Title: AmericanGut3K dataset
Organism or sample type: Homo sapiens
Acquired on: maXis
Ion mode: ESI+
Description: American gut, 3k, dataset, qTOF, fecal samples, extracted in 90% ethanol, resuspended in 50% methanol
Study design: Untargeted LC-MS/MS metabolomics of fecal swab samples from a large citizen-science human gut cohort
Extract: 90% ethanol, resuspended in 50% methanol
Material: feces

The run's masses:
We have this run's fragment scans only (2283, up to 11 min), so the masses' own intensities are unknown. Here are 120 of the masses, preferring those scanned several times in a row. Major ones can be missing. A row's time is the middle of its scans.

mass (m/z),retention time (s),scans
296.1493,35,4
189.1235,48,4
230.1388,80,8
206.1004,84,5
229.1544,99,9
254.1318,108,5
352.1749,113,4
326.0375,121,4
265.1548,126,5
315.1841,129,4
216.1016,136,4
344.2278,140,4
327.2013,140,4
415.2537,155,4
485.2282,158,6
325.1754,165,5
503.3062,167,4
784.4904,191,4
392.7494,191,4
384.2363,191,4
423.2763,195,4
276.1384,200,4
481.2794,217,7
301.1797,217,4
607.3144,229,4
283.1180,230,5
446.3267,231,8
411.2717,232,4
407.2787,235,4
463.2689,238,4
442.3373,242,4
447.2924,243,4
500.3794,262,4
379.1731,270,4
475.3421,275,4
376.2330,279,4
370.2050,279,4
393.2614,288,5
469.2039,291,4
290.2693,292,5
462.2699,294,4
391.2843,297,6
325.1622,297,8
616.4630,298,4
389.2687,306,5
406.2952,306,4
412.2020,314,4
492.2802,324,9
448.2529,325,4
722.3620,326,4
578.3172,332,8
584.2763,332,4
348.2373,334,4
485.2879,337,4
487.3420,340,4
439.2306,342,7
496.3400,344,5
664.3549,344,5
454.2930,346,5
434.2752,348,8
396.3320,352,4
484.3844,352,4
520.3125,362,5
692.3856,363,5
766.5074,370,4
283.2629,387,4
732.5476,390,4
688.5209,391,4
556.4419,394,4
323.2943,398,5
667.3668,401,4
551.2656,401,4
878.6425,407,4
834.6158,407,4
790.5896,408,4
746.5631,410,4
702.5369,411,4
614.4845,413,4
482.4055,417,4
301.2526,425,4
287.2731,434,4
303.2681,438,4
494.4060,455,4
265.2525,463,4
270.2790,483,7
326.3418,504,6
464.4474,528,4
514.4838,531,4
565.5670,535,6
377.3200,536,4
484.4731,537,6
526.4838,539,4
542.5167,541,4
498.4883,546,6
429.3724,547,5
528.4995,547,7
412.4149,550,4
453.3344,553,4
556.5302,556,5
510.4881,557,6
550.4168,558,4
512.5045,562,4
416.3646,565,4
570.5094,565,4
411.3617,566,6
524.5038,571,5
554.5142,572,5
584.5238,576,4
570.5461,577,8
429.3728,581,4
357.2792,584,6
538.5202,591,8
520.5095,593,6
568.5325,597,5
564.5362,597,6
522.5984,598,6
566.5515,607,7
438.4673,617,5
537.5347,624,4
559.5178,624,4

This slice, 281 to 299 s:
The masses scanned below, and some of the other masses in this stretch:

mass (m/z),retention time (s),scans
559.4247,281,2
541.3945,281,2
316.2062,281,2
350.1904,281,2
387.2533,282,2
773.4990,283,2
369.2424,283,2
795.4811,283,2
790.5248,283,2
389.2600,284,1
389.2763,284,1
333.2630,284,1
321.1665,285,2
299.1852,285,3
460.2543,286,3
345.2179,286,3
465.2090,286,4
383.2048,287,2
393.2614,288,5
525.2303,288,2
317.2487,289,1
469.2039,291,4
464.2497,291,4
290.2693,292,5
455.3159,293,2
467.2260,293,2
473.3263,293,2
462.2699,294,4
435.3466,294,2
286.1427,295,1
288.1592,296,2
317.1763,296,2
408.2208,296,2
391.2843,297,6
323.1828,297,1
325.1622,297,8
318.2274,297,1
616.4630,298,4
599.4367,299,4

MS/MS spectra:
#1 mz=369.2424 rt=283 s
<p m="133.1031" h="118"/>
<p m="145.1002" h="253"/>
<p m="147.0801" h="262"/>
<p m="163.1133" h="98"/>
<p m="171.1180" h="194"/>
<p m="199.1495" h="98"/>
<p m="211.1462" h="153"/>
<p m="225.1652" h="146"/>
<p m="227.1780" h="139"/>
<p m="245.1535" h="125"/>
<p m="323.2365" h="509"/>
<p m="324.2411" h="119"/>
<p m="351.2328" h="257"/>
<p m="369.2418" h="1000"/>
Ion formula C24H33O3+; adduct and structure open.

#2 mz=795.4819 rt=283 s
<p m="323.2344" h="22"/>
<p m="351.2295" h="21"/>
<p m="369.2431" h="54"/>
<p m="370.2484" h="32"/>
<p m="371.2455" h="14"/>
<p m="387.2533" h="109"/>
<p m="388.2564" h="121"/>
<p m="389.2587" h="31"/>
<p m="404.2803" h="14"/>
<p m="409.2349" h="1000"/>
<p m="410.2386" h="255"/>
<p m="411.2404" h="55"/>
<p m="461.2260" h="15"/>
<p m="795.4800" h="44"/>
Best ion formula, uncertain: C48H68NaO8+. Likely class: Steroids and steroid derivatives.
Peaks:
  369.2431: C24H33O3+
  387.2533: C24H35O4+
  409.2349: C24H34NaO4+
  795.4800: C48H68NaO8+ precursor

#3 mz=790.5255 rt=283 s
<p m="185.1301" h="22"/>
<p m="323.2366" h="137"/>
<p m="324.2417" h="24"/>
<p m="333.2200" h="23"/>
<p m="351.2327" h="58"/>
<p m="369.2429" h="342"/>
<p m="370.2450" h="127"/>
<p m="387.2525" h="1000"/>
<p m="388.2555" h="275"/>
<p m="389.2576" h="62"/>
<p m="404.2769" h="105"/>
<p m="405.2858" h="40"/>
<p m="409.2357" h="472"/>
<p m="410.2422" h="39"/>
Ion formula C48H72NO8+; adduct and structure open. Another ion of the same compound would help confirm this.
Peaks:
  323.2366: C23H31O+
  369.2429: C24H33O3+
  387.2525: C24H35O4+
  409.2357: C26H33O4+

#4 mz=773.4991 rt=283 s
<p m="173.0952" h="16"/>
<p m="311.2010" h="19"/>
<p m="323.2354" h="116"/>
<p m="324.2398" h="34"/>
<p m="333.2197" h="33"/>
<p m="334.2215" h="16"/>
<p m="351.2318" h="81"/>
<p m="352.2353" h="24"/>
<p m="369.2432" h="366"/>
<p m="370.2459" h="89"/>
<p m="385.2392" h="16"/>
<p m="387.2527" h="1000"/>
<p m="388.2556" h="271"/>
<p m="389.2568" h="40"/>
Ion formula C48H69O8+; adduct and structure open. Likely class: Steroids and steroid derivatives.
Peaks:
  323.2354: C23H31O+
  351.2318: C24H31O2+
  387.2527: C24H35O4+

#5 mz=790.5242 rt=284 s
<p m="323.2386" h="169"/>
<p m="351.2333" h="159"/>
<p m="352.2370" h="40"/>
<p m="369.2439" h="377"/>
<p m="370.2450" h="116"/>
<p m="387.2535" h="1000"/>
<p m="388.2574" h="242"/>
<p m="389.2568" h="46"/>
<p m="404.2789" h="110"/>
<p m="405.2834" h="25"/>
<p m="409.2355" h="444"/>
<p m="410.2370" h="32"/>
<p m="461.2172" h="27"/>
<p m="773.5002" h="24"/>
Ion formula C48H72NO8+; adduct and structure open. Another ion of the same compound would help confirm this.
Peaks:
  369.2439: C27H31N+•
  387.2535: C24H35O4+
  404.2789: C24H38NO4+
  409.2355: C26H33O4+

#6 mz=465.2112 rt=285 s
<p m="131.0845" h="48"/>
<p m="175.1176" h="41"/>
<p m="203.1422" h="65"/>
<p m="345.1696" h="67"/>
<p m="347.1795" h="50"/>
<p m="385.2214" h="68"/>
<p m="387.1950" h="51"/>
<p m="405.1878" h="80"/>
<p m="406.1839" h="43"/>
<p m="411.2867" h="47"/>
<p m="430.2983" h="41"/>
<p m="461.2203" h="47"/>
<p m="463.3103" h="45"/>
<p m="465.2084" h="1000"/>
Best ion formula, uncertain: C22H34NaO9+. A better scan would help confirm this.

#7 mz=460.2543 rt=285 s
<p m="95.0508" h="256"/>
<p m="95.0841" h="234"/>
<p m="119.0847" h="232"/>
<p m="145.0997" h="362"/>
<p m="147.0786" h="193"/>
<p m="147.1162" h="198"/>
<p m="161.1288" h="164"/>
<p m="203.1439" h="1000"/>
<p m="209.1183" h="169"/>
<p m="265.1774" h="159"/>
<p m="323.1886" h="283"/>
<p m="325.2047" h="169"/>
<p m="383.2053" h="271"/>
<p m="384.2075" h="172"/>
Best ion formula, uncertain: C22H38NO9+.

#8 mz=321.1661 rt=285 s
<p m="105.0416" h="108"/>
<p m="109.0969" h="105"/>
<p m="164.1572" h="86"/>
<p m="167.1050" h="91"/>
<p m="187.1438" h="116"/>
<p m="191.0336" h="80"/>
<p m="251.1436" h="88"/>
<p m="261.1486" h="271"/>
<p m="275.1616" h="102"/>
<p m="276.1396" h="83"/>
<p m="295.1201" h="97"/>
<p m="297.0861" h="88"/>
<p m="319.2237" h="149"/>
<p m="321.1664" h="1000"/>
Best ion formula, uncertain: C16H26NaO5+. A better scan would help confirm this.

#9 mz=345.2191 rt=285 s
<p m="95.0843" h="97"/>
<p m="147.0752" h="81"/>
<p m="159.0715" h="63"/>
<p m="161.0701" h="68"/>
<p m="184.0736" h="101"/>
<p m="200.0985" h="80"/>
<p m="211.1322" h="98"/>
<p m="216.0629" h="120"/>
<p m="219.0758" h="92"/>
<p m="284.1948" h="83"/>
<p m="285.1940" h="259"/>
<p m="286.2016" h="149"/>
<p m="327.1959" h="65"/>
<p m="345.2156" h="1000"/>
Formula: undetermined. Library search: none.

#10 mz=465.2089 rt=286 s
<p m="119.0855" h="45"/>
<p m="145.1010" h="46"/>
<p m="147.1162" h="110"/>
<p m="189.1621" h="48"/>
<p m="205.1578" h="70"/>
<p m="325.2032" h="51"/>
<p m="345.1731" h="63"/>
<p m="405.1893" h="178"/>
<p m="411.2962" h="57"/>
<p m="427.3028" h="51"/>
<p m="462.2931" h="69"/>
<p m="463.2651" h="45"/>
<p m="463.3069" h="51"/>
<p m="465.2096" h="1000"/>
Best ion formula, uncertain: C22H34NaO9+.

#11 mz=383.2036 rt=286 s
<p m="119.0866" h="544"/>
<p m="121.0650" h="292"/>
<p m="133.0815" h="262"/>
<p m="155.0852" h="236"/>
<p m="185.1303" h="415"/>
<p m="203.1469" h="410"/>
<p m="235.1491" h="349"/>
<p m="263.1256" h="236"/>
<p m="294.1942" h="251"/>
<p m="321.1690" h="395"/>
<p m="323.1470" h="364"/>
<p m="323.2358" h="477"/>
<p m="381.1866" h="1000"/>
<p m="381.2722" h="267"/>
By mass alone: 155.0852 C12H11+, 121.0650 C8H9O+. Formula: undetermined. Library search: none.

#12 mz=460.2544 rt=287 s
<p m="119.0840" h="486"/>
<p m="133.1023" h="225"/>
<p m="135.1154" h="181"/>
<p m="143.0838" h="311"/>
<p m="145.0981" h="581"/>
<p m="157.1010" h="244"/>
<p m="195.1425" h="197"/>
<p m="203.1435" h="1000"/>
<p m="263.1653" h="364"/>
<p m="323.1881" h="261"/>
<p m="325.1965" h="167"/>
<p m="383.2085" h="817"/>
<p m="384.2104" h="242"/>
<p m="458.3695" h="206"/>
Best ion formula, uncertain: C22H38NO9+.

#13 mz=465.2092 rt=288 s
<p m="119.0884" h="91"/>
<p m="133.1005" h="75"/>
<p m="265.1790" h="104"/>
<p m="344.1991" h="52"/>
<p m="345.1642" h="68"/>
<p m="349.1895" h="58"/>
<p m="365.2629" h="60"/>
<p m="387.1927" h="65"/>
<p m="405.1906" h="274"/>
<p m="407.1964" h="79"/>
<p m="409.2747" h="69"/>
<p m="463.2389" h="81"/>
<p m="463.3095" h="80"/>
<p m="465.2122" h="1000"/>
By mass alone: 133.1005 C10H13+. Formula: undetermined. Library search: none.

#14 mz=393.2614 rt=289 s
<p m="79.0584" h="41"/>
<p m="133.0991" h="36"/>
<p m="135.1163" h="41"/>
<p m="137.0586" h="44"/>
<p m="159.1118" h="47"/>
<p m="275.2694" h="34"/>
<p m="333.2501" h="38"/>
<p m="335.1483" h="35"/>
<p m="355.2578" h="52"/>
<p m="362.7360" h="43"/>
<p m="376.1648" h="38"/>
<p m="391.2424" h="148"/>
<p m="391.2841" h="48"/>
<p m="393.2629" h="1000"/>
By mass alone: 135.1163 C10H15+. Formula: undetermined. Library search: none.

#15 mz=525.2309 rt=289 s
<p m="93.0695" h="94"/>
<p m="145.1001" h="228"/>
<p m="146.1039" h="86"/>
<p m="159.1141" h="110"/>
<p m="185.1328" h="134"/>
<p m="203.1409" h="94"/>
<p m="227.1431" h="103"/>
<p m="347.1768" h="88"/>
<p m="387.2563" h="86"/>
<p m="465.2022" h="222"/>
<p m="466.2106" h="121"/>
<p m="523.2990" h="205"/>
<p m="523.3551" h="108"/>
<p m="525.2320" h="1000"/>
Best ion formula, uncertain: C24H38NaO11+. A better scan would help confirm this.

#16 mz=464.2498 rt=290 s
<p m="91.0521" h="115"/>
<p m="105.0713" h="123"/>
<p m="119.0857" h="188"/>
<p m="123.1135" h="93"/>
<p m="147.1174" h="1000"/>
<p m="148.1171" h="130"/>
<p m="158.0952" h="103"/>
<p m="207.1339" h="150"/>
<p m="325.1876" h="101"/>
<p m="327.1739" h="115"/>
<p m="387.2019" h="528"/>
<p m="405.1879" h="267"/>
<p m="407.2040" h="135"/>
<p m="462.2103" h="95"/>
Best ion formula, uncertain: C21H38NO10+. A better scan would help confirm this.
Peaks:
  119.0857: C9H11+
  147.1174: C11H15+
  158.0952: C11H12N+
  325.1876: C17H27NO5+•
  387.2019: C19H31O8+ loss of C2H7NO2

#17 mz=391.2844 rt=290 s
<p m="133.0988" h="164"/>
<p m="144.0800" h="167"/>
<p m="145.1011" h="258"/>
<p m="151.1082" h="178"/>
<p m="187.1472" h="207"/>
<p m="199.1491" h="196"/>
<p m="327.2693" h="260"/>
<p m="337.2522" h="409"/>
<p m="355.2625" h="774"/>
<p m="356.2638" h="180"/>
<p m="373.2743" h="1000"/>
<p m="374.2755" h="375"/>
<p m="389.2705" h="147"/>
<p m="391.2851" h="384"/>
Ion formula C24H39O4+; adduct and structure open. Likely class: Steroids and steroid derivatives.
Peaks:
  145.1011: C11H13+
  187.1472: C14H19+
  337.2522: C24H33O+ loss of 3 H2O
  355.2625: C24H35O2+ loss of 2 H2O
  373.2743: C24H37O3+ loss of H2O
  391.2851: C24H39O4+ precursor

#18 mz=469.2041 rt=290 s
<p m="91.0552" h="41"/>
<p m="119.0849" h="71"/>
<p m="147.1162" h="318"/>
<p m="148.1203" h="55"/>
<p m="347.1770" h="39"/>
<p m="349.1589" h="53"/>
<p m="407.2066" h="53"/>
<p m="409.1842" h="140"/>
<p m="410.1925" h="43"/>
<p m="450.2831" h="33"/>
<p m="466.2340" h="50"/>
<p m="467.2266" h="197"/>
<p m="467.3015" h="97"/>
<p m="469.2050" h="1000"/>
Best ion formula, uncertain: C21H34NaO10+.

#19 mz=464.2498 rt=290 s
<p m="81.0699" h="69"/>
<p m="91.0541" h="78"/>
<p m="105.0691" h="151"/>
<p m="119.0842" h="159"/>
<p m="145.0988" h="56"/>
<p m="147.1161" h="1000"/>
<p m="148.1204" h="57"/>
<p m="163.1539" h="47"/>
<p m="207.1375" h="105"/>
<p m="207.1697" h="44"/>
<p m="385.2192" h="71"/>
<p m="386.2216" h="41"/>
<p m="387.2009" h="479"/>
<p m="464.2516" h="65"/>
Best ion formula, uncertain: C21H38NO10+.
Peaks:
  81.0699: C6H9+
  91.0541: C7H7+
  105.0691: C8H9+
  147.1161: C11H15+
  207.1375: C13H19O2+
  387.2009: C19H31O8+ loss of C2H7NO2
  464.2516: C21H38NO10+ precursor

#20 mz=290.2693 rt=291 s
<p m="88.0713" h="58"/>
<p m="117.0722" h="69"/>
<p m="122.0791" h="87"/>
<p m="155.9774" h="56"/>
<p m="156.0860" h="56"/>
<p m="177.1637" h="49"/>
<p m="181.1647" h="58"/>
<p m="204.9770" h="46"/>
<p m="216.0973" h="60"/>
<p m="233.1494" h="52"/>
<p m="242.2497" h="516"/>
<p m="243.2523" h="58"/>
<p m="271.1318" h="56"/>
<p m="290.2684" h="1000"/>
Ion formula C16H36NO3+; adduct and structure open. A better scan would help confirm this.

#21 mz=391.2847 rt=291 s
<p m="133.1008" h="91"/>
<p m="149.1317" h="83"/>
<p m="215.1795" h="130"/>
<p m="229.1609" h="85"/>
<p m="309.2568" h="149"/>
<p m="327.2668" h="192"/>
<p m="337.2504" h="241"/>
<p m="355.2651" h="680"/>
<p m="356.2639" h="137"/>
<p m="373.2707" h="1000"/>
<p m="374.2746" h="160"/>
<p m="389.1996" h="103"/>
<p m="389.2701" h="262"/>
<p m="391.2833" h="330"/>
Ion formula C24H39O4+; adduct and structure open. A better scan would help confirm this.

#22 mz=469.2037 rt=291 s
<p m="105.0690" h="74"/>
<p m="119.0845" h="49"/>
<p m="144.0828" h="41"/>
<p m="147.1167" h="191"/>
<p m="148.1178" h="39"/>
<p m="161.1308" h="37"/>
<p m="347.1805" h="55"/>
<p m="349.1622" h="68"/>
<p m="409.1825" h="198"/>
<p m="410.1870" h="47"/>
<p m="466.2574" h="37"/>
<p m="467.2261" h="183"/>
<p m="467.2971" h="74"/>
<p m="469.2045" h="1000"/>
Best ion formula, uncertain: C21H34NaO10+.
Peaks:
  105.0690: C8H9+
  119.0845: C9H11+
  147.1167: C11H15+
  349.1622: C17H26NaO6+ loss of C4H8O4
  409.1825: C19H30NaO8+ loss of C2H4O2
  469.2045: C21H34NaO10+ precursor

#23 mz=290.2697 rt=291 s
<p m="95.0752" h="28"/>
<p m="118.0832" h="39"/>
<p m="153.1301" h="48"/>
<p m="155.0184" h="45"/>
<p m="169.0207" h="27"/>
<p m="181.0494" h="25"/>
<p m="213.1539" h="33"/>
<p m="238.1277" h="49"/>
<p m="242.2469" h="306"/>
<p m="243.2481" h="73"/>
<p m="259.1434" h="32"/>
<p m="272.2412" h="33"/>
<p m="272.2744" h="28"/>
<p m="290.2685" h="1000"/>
Ion formula C16H36NO3+; adduct and structure open. A better scan would help confirm this.

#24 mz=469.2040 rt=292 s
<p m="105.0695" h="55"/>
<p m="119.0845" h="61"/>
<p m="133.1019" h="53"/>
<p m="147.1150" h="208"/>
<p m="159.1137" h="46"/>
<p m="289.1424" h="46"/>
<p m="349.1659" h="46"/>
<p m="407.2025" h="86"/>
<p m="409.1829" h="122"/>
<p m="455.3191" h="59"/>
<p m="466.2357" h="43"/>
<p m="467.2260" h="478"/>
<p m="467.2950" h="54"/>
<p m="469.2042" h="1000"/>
Best ion formula, uncertain: C21H34NaO10+. A better scan would help confirm this.

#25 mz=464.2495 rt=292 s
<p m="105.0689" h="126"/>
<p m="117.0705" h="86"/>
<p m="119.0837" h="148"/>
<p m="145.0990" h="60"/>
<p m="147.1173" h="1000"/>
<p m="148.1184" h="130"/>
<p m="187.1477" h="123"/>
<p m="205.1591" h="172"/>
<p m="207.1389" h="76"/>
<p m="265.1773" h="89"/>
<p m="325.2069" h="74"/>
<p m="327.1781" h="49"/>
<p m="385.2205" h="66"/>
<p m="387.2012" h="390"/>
Best ion formula, uncertain: C21H38NO10+. A better scan would help confirm this.
Peaks:
  105.0689: C8H9+
  117.0705: C9H9+
  147.1173: C11H15+
  187.1477: C14H19+
  205.1591: C14H21O+
  385.2205: C20H33O7+ loss of CH5NO3
  387.2012: C19H31O8+ loss of C2H7NO2

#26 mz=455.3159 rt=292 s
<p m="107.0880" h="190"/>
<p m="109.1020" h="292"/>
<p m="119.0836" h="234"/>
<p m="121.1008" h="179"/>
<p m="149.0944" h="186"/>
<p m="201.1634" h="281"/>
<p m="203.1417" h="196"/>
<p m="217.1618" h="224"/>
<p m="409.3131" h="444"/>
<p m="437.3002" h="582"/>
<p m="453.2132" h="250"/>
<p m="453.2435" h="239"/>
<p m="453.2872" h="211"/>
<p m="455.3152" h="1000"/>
Best ion formula, uncertain: C29H43O4+.

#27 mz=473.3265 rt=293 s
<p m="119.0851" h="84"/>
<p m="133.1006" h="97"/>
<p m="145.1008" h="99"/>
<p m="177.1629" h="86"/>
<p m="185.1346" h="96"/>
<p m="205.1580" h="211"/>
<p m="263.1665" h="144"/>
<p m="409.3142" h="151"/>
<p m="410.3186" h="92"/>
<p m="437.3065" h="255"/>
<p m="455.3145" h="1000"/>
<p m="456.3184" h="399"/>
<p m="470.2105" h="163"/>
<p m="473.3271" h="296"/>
Ion formula C29H45O5+; adduct and structure open.
Peaks:
  119.0851: C9H11+
  133.1006: C10H13+
  145.1008: C11H13+
  177.1629: C13H21+
  205.1580: C14H21O+
  455.3145: C29H43O4+ loss of H2O
  473.3271: C29H45O5+ precursor

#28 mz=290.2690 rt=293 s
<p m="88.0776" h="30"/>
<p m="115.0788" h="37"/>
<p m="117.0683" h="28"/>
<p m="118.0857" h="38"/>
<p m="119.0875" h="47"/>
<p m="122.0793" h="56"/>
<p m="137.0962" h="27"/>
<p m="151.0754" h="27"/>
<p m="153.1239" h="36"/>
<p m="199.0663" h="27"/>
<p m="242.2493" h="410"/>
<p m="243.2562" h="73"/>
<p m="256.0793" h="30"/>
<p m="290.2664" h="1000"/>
By mass alone: 118.0857 C5H12NO2+. Formula: undetermined. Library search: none.

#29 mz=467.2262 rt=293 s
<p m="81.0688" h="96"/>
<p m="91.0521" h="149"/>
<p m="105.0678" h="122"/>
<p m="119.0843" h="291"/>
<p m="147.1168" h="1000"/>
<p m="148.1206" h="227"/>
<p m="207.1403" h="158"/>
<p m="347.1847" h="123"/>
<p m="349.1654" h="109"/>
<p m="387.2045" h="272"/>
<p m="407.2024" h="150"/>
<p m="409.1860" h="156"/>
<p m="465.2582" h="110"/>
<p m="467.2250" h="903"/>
Best ion formula, uncertain: C22H36NaO9+. A better scan would help confirm this.
Peaks:
  81.0688: C6H9+
  147.1168: C11H15+
  347.1847: C20H27O5+
  407.2024: C20H32NaO7+ loss of C2H4O2
  467.2250: C22H36NaO9+ precursor

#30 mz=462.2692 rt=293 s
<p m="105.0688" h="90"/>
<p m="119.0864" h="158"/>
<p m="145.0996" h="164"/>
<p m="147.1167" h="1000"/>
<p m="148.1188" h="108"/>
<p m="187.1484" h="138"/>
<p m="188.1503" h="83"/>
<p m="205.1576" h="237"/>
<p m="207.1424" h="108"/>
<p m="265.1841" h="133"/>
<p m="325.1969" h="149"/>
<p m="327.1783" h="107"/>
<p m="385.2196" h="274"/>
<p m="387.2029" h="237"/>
Ion formula C22H40NO9+; adduct and structure open. A better scan would help confirm this.

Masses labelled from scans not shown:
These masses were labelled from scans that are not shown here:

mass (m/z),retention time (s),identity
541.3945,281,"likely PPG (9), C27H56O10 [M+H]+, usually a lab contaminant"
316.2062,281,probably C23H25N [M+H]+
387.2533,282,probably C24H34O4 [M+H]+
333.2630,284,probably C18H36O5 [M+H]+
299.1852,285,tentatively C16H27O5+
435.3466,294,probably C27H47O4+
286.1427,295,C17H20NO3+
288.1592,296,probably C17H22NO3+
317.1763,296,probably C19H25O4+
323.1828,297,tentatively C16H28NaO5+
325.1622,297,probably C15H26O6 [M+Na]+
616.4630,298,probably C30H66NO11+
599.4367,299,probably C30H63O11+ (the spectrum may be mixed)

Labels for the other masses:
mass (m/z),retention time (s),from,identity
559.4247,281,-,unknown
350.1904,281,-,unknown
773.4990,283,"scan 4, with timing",probably [2M+H]+ of the molecule that gives 387.2533 (C24H34O4)
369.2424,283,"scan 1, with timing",probably [M+H-H2O]+ of the molecule that gives 387.2533 (C24H34O4)
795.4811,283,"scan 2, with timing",probably [2M+Na]+ of the molecule that gives 387.2533 (C24H34O4)
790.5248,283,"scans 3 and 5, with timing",probably [2M+NH4]+ of the molecule that gives 387.2533 (C24H34O4)
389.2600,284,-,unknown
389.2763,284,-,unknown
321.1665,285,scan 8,tentatively C16H26NaO5+
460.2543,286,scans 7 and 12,tentatively C22H38NO9+
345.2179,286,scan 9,unknown
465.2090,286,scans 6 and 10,tentatively C22H34NaO9+
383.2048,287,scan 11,unknown
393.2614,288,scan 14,unknown
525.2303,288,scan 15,tentatively C24H38NaO11+
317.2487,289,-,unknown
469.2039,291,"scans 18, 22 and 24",tentatively C21H34NaO10+
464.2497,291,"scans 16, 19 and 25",tentatively C21H38NO10+
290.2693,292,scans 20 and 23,probably C16H36NO3+
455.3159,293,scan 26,tentatively C29H43O4+
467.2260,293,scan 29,tentatively C22H36NaO9+
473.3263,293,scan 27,C29H45O5+
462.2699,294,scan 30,probably C22H40NO9+
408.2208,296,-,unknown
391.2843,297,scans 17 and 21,C24H39O4+
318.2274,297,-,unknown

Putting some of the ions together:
- At 282 s, 5 masses probably come from one molecule, C24H34O4: 387.2533 [M+H]+, 369.2424 [M+H-H2O]+, 773.4990 [2M+H]+, 795.4811 [2M+Na]+ and 790.5248 [2M+NH4]+.